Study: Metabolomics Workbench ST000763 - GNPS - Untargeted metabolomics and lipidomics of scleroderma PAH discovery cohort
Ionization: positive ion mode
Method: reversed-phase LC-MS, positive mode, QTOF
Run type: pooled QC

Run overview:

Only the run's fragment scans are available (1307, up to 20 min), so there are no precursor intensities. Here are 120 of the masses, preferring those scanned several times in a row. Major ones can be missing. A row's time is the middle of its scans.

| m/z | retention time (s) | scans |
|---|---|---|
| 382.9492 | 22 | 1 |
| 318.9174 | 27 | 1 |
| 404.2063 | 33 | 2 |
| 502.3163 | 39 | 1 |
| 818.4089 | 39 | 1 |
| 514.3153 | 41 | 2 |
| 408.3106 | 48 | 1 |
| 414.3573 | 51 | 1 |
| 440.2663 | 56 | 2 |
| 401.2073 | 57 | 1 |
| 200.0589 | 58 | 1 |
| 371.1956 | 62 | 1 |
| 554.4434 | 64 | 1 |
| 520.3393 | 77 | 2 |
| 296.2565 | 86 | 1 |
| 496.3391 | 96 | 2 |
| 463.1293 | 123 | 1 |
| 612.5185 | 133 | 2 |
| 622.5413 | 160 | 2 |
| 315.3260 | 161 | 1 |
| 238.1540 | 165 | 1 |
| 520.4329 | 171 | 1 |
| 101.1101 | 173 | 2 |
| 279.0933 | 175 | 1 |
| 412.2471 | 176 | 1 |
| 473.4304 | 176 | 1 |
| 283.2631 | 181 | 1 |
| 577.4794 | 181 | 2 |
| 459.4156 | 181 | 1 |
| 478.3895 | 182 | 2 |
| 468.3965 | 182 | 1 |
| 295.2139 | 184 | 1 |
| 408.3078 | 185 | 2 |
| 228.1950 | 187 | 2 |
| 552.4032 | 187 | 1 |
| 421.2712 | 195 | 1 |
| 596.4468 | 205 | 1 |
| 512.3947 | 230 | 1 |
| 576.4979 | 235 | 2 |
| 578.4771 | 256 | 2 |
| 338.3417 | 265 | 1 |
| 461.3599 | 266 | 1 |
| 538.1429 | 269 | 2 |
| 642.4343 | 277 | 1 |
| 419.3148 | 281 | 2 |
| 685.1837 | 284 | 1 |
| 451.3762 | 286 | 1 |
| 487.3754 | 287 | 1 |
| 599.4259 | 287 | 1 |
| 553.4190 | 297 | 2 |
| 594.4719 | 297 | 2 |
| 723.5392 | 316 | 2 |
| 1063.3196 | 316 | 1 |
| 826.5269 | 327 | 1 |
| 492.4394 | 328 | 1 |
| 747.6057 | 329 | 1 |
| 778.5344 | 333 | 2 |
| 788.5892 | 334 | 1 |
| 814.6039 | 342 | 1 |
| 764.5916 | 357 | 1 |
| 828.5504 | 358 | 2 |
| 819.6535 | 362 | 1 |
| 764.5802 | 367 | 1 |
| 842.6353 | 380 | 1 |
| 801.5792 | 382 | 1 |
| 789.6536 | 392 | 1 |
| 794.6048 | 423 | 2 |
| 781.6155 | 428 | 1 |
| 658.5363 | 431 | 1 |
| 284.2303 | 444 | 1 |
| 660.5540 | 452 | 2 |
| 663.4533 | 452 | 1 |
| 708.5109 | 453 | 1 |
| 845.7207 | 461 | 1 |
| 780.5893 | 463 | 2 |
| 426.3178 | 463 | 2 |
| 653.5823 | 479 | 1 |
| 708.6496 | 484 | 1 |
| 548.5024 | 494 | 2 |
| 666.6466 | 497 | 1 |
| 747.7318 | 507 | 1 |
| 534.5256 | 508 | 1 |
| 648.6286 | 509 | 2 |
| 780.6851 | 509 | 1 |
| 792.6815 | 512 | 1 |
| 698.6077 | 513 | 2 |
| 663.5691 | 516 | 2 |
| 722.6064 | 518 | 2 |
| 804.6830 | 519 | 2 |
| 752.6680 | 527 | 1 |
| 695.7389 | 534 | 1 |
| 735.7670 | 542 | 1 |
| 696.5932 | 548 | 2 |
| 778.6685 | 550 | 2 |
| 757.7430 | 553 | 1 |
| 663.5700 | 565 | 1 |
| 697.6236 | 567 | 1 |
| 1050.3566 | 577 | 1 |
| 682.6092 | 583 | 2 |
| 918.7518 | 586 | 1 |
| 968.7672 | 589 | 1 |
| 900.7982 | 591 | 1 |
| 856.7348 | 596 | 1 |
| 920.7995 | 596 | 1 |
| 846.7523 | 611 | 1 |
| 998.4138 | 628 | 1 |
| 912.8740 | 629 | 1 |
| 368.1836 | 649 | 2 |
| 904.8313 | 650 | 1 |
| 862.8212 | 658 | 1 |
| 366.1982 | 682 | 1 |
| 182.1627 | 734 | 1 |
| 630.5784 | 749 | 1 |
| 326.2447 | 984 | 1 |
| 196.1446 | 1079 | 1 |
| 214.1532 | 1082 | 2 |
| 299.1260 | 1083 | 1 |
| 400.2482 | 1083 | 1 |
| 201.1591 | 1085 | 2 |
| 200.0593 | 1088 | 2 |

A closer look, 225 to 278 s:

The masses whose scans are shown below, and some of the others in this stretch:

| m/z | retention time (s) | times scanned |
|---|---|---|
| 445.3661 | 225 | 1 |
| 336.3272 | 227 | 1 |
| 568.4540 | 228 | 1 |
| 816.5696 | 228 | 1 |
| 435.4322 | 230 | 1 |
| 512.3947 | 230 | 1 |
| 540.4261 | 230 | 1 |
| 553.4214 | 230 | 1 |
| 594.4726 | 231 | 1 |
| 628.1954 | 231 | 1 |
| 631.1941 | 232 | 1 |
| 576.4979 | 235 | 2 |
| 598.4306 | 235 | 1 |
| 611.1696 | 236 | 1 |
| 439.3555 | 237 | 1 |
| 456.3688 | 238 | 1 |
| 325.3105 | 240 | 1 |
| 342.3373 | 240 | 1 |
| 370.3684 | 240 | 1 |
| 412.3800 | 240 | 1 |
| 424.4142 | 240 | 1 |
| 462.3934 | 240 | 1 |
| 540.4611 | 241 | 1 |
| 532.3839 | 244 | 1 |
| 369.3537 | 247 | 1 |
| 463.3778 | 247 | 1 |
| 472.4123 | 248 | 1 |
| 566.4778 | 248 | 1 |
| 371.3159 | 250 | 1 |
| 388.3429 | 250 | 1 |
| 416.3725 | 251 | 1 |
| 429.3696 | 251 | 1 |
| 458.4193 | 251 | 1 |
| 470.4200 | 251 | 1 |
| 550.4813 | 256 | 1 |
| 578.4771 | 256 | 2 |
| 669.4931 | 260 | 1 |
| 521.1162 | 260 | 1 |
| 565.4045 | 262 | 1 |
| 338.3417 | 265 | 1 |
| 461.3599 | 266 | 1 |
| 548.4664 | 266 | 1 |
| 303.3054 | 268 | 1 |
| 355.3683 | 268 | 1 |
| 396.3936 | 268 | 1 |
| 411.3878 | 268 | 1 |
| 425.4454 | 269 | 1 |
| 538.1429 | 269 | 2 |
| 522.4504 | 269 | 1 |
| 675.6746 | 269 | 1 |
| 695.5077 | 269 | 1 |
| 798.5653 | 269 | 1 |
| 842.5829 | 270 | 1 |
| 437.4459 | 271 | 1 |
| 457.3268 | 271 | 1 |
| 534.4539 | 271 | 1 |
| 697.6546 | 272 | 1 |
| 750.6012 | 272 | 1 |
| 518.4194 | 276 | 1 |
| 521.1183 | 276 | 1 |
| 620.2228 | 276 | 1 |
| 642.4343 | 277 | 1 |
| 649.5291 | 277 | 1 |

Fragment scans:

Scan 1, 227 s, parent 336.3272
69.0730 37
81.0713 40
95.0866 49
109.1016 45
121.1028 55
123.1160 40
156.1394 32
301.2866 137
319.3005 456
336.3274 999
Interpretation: Ion formula C22H42NO+; adduct and structure open. This scan alone may not settle the call.
Assigned peaks:
  95.0866 = C7H11+
  109.1016 = C8H13+
  156.1394 = C9H18NO+
  319.3005 = C22H39O+
  336.3274 = C22H42NO+ precursor

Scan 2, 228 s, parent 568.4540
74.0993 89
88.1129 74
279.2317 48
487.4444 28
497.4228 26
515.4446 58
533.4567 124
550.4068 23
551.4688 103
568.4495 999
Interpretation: By mass alone: 88.1129 C5H14N+. No confident formula. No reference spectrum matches.

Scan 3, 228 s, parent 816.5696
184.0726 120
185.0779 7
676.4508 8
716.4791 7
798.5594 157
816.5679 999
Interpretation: Best ion formula, uncertain: C44H81NO10P+. The selected precursor is its M+2 isotope peak.

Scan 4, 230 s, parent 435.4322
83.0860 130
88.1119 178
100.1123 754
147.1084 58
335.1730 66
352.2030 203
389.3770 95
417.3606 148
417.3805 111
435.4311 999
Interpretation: Best ion formula, uncertain: C28H55N2O+. This scan alone may not settle the call.
Assigned peaks:
  83.0860 = C6H11+
  88.1119 = C5H14N+
  100.1123 = C6H14N+
  389.3770 = C27H49O+
  435.4311 = C28H55N2O+ precursor

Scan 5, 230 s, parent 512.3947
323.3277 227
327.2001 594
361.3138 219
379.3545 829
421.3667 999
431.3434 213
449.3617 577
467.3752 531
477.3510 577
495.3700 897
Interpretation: Mass differences fit NH3 to 495.3700, CH3NO to 467.3752. No confident formula. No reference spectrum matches.

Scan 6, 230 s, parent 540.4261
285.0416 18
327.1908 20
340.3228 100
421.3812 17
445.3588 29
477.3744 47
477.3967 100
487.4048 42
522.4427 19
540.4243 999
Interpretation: No confident formula. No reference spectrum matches.

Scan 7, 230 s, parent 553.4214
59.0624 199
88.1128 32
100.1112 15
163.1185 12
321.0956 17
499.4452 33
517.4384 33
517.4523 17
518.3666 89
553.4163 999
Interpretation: By mass alone: 100.1112 C6H14N+, 88.1128 C5H14N+. No confident formula. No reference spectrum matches.

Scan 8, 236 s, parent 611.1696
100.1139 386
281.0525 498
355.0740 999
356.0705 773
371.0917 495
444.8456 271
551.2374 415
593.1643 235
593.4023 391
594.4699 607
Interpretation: Reads as siloxane background ion. This scan alone may not settle the call.

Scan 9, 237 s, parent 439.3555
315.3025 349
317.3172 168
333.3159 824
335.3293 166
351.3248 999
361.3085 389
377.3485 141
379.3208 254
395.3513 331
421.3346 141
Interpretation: Best ion formula, uncertain: C30H47O2+.
Assigned peaks:
  333.3159 = C23H41O+
  335.3293 = C23H43O+
  351.3248 = C23H43O2+
  361.3085 = C24H41O2+

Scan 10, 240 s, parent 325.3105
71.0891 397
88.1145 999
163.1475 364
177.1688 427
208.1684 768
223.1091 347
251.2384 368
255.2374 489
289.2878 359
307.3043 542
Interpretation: Best ion formula, uncertain: C21H41O2+.

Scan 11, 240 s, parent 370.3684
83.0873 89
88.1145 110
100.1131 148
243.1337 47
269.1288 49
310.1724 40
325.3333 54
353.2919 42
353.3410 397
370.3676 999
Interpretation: Best ion formula, uncertain: C23H48NO2+. This scan alone may not settle the call.
Assigned peaks:
  100.1131 = C6H14N+
  353.3410 = C23H45O2+
  370.3676 = C23H48NO2+ precursor

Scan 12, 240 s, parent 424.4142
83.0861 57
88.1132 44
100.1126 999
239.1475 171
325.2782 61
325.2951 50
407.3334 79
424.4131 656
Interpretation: Best ion formula, uncertain: C27H54NO2+.
Assigned peaks:
  83.0861 = C6H11+
  88.1132 = C5H14N+
  100.1126 = C6H14N+
  424.4131 = C27H54NO2+ precursor

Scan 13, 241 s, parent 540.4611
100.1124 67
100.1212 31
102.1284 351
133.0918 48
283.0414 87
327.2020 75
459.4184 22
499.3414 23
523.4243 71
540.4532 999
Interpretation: By mass alone: 102.1284 C6H16N+, 100.1124 C6H14N+. Ranked ion formulas (unconfirmed): C32H62NO5+ 0.64. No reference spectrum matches.

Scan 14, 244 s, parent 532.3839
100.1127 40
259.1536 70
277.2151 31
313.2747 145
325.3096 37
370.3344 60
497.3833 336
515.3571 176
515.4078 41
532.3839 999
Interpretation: Mass differences fit NH3 to 515.3571, C6H10O5 to 370.3344. By mass alone: 100.1127 C6H14N+. No confident formula. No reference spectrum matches.

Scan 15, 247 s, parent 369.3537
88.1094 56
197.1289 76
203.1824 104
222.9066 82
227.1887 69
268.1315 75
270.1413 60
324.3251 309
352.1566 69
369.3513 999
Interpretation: Best ion formula, uncertain: C27H45+. Possibly formed in the source.

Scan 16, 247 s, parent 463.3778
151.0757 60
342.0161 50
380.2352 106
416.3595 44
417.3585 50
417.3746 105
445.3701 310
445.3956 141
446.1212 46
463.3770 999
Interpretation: Best ion formula, uncertain: C29H51O4+.

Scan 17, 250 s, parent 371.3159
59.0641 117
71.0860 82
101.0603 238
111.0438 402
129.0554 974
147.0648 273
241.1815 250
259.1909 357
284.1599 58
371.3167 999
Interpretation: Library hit: Di(2-ethylhexyl) adipate; C22H42O4; [M+H]+; CCCCC(CC)COC(=O)CCCCC(=O)OCC(CC)CCCC.
Assigned peaks:
  71.0860 = C5H11+
  101.0603 = C5H9O2+
  111.0438 = C6H7O2+
  129.0554 = C6H9O3+
  147.0648 = C6H11O4+
  241.1815 = C14H25O3+ (piece *C(=O)CCCCC(=O)OCC(CC)CCCC)
  259.1909 = C14H27O4+ (piece *OC(=O)CCCCC(=O)OCC(CC)CCCC)
  371.3167 = C22H43O4+ precursor

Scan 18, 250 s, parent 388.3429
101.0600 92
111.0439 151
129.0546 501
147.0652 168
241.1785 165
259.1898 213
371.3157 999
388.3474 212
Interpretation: Elutes with scan 17, and together they fit one molecule, C22H42O4, as [M+H]+ there and [M+NH4]+ here. [M+NH4]+ of C22H42O4, probably Di(2-ethylhexyl) adipate, CCCCC(CC)COC(=O)CCCCC(=O)OCC(CC)CCCC.
Assigned peaks:
  101.0600 = C5H9O2+
  111.0439 = C6H7O2+
  129.0546 = C6H9O3+
  147.0652 = C6H11O4+
  259.1898 = C14H27O4+ (piece *OC(=O)CCCCC(=O)OCC(CC)CCCC)
  371.3157 = C22H43O4+
  388.3474 = C22H46NO4+ precursor
Structure candidates for C22H42O4 [M+NH4]+, most likely first:
  Di(2-ethylhexyl) adipate, CCCCC(CC)COC(=O)CCCCC(=O)OCC(CC)CCCC, p=85%
  Dioctyl adipate, CCCCCCCCOC(=O)CCCCC(=O)OCCCCCCCC, p=7%
  none of these, p=8%

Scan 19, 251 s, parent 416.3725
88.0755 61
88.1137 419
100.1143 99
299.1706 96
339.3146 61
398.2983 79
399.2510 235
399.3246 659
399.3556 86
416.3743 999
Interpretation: Best ion formula, uncertain: C24H50NO4+. This scan alone may not settle the call.

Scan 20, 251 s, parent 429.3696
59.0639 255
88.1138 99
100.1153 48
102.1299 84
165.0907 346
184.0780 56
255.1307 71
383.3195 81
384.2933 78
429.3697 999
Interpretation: Best ion formula, uncertain: C24H49N2O4+. This ion alone may not settle the call.

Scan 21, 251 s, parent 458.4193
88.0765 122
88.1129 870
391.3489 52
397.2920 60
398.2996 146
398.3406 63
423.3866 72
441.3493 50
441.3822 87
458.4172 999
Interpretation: By mass alone: 88.1129 C5H14N+, 88.0765 C4H10NO+. Ranked ion formulas (unconfirmed): C27H56NO4+ 0.65. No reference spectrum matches.

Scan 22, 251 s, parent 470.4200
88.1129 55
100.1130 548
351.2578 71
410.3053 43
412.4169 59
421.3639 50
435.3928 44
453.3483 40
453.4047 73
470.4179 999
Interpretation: Ranked ion formulas (unconfirmed): C28H56NO4+ 0.60. Under C28H56NO4+: assigned product ions: 412.4169 C26H54NO2+, 100.1130 C6H14N+, 88.1129 C5H14N+. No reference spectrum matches.

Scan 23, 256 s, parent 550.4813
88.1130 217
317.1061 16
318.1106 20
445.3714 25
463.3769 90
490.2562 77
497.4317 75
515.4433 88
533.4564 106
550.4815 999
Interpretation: Mass differences fit NH3 to 533.4564. By mass alone: 88.1130 C5H14N+. No confident formula. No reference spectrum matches.

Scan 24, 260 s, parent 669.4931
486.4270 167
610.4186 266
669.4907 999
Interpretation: Tentatively the lipid SM 30:1;O2 (C35H71N2O6P, [M+Na]+).
Assigned peaks:
  486.4270 = C30H57NNaO2+
  610.4186 = C32H62NNaO6P+
  669.4907 = C35H71N2NaO6P+ precursor

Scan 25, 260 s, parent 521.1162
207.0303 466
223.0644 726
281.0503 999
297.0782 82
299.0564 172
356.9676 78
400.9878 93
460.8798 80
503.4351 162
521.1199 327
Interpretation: Reads as siloxane background ion.

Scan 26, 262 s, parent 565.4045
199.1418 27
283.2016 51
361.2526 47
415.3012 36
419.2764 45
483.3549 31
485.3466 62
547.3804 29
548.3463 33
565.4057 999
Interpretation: Best ion formula, uncertain: C40H53O2+. This scan alone may not settle the call.

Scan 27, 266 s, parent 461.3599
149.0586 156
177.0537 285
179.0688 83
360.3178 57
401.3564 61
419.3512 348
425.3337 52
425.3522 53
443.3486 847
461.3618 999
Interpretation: Best ion formula, uncertain: C29H49O4+. This scan alone may not settle the call.

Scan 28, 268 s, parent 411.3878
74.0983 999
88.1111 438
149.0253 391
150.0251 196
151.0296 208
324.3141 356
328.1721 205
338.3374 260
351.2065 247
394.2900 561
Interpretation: No confident formula. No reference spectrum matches.

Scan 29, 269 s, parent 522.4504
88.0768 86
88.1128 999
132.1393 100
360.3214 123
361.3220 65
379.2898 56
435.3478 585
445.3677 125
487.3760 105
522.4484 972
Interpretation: Ranked ion formulas (unconfirmed): C32H60NO4+ 0.76. Under C32H60NO4+: fragments: 445.3677 C29H49O3+, 435.3478 C27H47O4+. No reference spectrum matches.

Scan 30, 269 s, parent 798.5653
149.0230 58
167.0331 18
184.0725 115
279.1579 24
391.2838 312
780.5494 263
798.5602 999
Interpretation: Ion C44H81NO9P+, likely [M+H]+ of C44H80NO9P; structure open.
Assigned peaks:
  149.0230 = C8H5O3+
  167.0331 = C8H7O4+
  184.0725 = C5H15NO4P+
  279.1579 = C16H23O4+
  391.2838 = C24H39O4+
  798.5602 = C44H81NO9P+ precursor

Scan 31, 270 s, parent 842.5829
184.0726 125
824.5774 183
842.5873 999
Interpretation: Best ion formula, uncertain: C46H85NO10P+. This scan alone may not settle the call.
Assigned peaks:
  184.0726 = C5H15NO4P+
  824.5774 = C46H83NO9P+
  842.5873 = C46H85NO10P+ precursor

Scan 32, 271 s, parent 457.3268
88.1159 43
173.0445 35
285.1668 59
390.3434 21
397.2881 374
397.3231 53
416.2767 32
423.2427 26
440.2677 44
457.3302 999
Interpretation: Best ion formula, uncertain: C27H46NaO4+. This ion alone may not settle the call.

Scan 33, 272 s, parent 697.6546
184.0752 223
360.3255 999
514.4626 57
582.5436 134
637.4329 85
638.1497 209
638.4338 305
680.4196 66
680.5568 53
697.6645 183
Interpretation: Best ion formula, uncertain: C44H86N2NaO2+. This scan alone may not settle the call.
Assigned peaks:
  514.4626 = C32H61NNaO2+
  697.6645 = C44H86N2NaO2+ precursor

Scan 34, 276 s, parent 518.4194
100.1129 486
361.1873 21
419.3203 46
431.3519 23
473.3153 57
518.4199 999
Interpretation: By mass alone: 100.1129 C6H14N+. Ranked ion formulas (unconfirmed): C32H56NO4+ 0.49. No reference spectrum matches.

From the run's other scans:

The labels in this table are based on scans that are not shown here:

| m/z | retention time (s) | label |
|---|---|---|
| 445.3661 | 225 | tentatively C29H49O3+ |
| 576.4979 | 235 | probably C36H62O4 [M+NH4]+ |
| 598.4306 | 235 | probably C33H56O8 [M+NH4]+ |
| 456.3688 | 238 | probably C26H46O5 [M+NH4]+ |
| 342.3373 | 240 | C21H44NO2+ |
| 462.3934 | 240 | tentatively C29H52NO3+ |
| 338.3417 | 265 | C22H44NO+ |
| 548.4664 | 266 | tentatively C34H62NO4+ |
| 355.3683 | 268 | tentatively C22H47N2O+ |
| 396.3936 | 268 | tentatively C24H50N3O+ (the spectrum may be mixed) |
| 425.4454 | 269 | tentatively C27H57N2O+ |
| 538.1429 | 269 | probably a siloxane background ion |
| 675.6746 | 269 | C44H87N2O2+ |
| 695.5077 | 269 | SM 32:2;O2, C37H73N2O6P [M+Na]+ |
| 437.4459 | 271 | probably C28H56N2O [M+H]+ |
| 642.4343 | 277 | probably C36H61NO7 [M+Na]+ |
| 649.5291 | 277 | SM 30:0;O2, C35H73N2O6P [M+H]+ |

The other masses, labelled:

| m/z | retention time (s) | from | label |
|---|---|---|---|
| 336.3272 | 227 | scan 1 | probably C22H42NO+ |
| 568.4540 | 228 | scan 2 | no label |
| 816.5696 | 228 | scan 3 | perhaps an isotope peak of C44H81NO10P+ |
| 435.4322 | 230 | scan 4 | tentatively C28H55N2O+ |
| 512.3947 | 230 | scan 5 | no label |
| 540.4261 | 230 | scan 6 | no label |
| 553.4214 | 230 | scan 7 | no label |
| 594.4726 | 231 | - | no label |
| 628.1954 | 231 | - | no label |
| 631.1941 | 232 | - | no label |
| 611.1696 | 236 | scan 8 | probably a siloxane background ion |
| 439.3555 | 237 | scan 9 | tentatively C30H47O2+ |
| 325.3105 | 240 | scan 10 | tentatively C21H41O2+ |
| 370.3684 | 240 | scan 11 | tentatively C23H48NO2+ |
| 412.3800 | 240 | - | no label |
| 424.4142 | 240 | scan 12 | tentatively C27H54NO2+ |
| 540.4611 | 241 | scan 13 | no label |
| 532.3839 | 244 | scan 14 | no label |
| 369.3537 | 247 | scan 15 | tentatively C27H45+ |
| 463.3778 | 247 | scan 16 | tentatively C29H51O4+ |
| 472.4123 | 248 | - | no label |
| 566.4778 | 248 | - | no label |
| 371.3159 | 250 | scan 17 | putatively Di(2-ethylhexyl) adipate, C22H42O4 [M+H]+, usually a lab contaminant |
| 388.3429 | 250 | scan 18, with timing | probably [M+NH4]+ of the molecule that gives 371.3159 (putatively Di(2-ethylhexyl) adipate), usually a lab contaminant |
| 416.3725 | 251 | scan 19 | tentatively C24H50NO4+ |
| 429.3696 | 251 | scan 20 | tentatively C24H49N2O4+ |
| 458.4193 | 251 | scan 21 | no label |
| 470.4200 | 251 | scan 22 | no label |
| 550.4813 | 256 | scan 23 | no label |
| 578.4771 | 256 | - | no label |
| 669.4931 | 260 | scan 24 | tentatively SM 30:1;O2, C35H71N2O6P [M+Na]+ |
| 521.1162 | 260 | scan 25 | probably a siloxane background ion |
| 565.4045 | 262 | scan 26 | tentatively C40H53O2+ |
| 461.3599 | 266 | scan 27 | tentatively C29H49O4+ |
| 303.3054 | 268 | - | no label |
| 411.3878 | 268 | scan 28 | no label |
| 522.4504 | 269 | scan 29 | no label |
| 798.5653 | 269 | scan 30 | probably C44H80NO9P [M+H]+ |
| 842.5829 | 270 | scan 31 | tentatively C46H85NO10P+ |
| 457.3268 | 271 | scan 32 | tentatively C27H46NaO4+ |
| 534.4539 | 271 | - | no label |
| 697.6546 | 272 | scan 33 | tentatively C44H86N2NaO2+ |
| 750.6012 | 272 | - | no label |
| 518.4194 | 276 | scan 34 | no label |
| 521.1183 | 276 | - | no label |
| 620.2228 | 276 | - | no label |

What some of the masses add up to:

- At 250 s, 2 masses probably come from one molecule, putatively Di(2-ethylhexyl) adipate (C22H42O4), usually a lab contaminant: 371.3159 [M+H]+ and 388.3429 [M+NH4]+.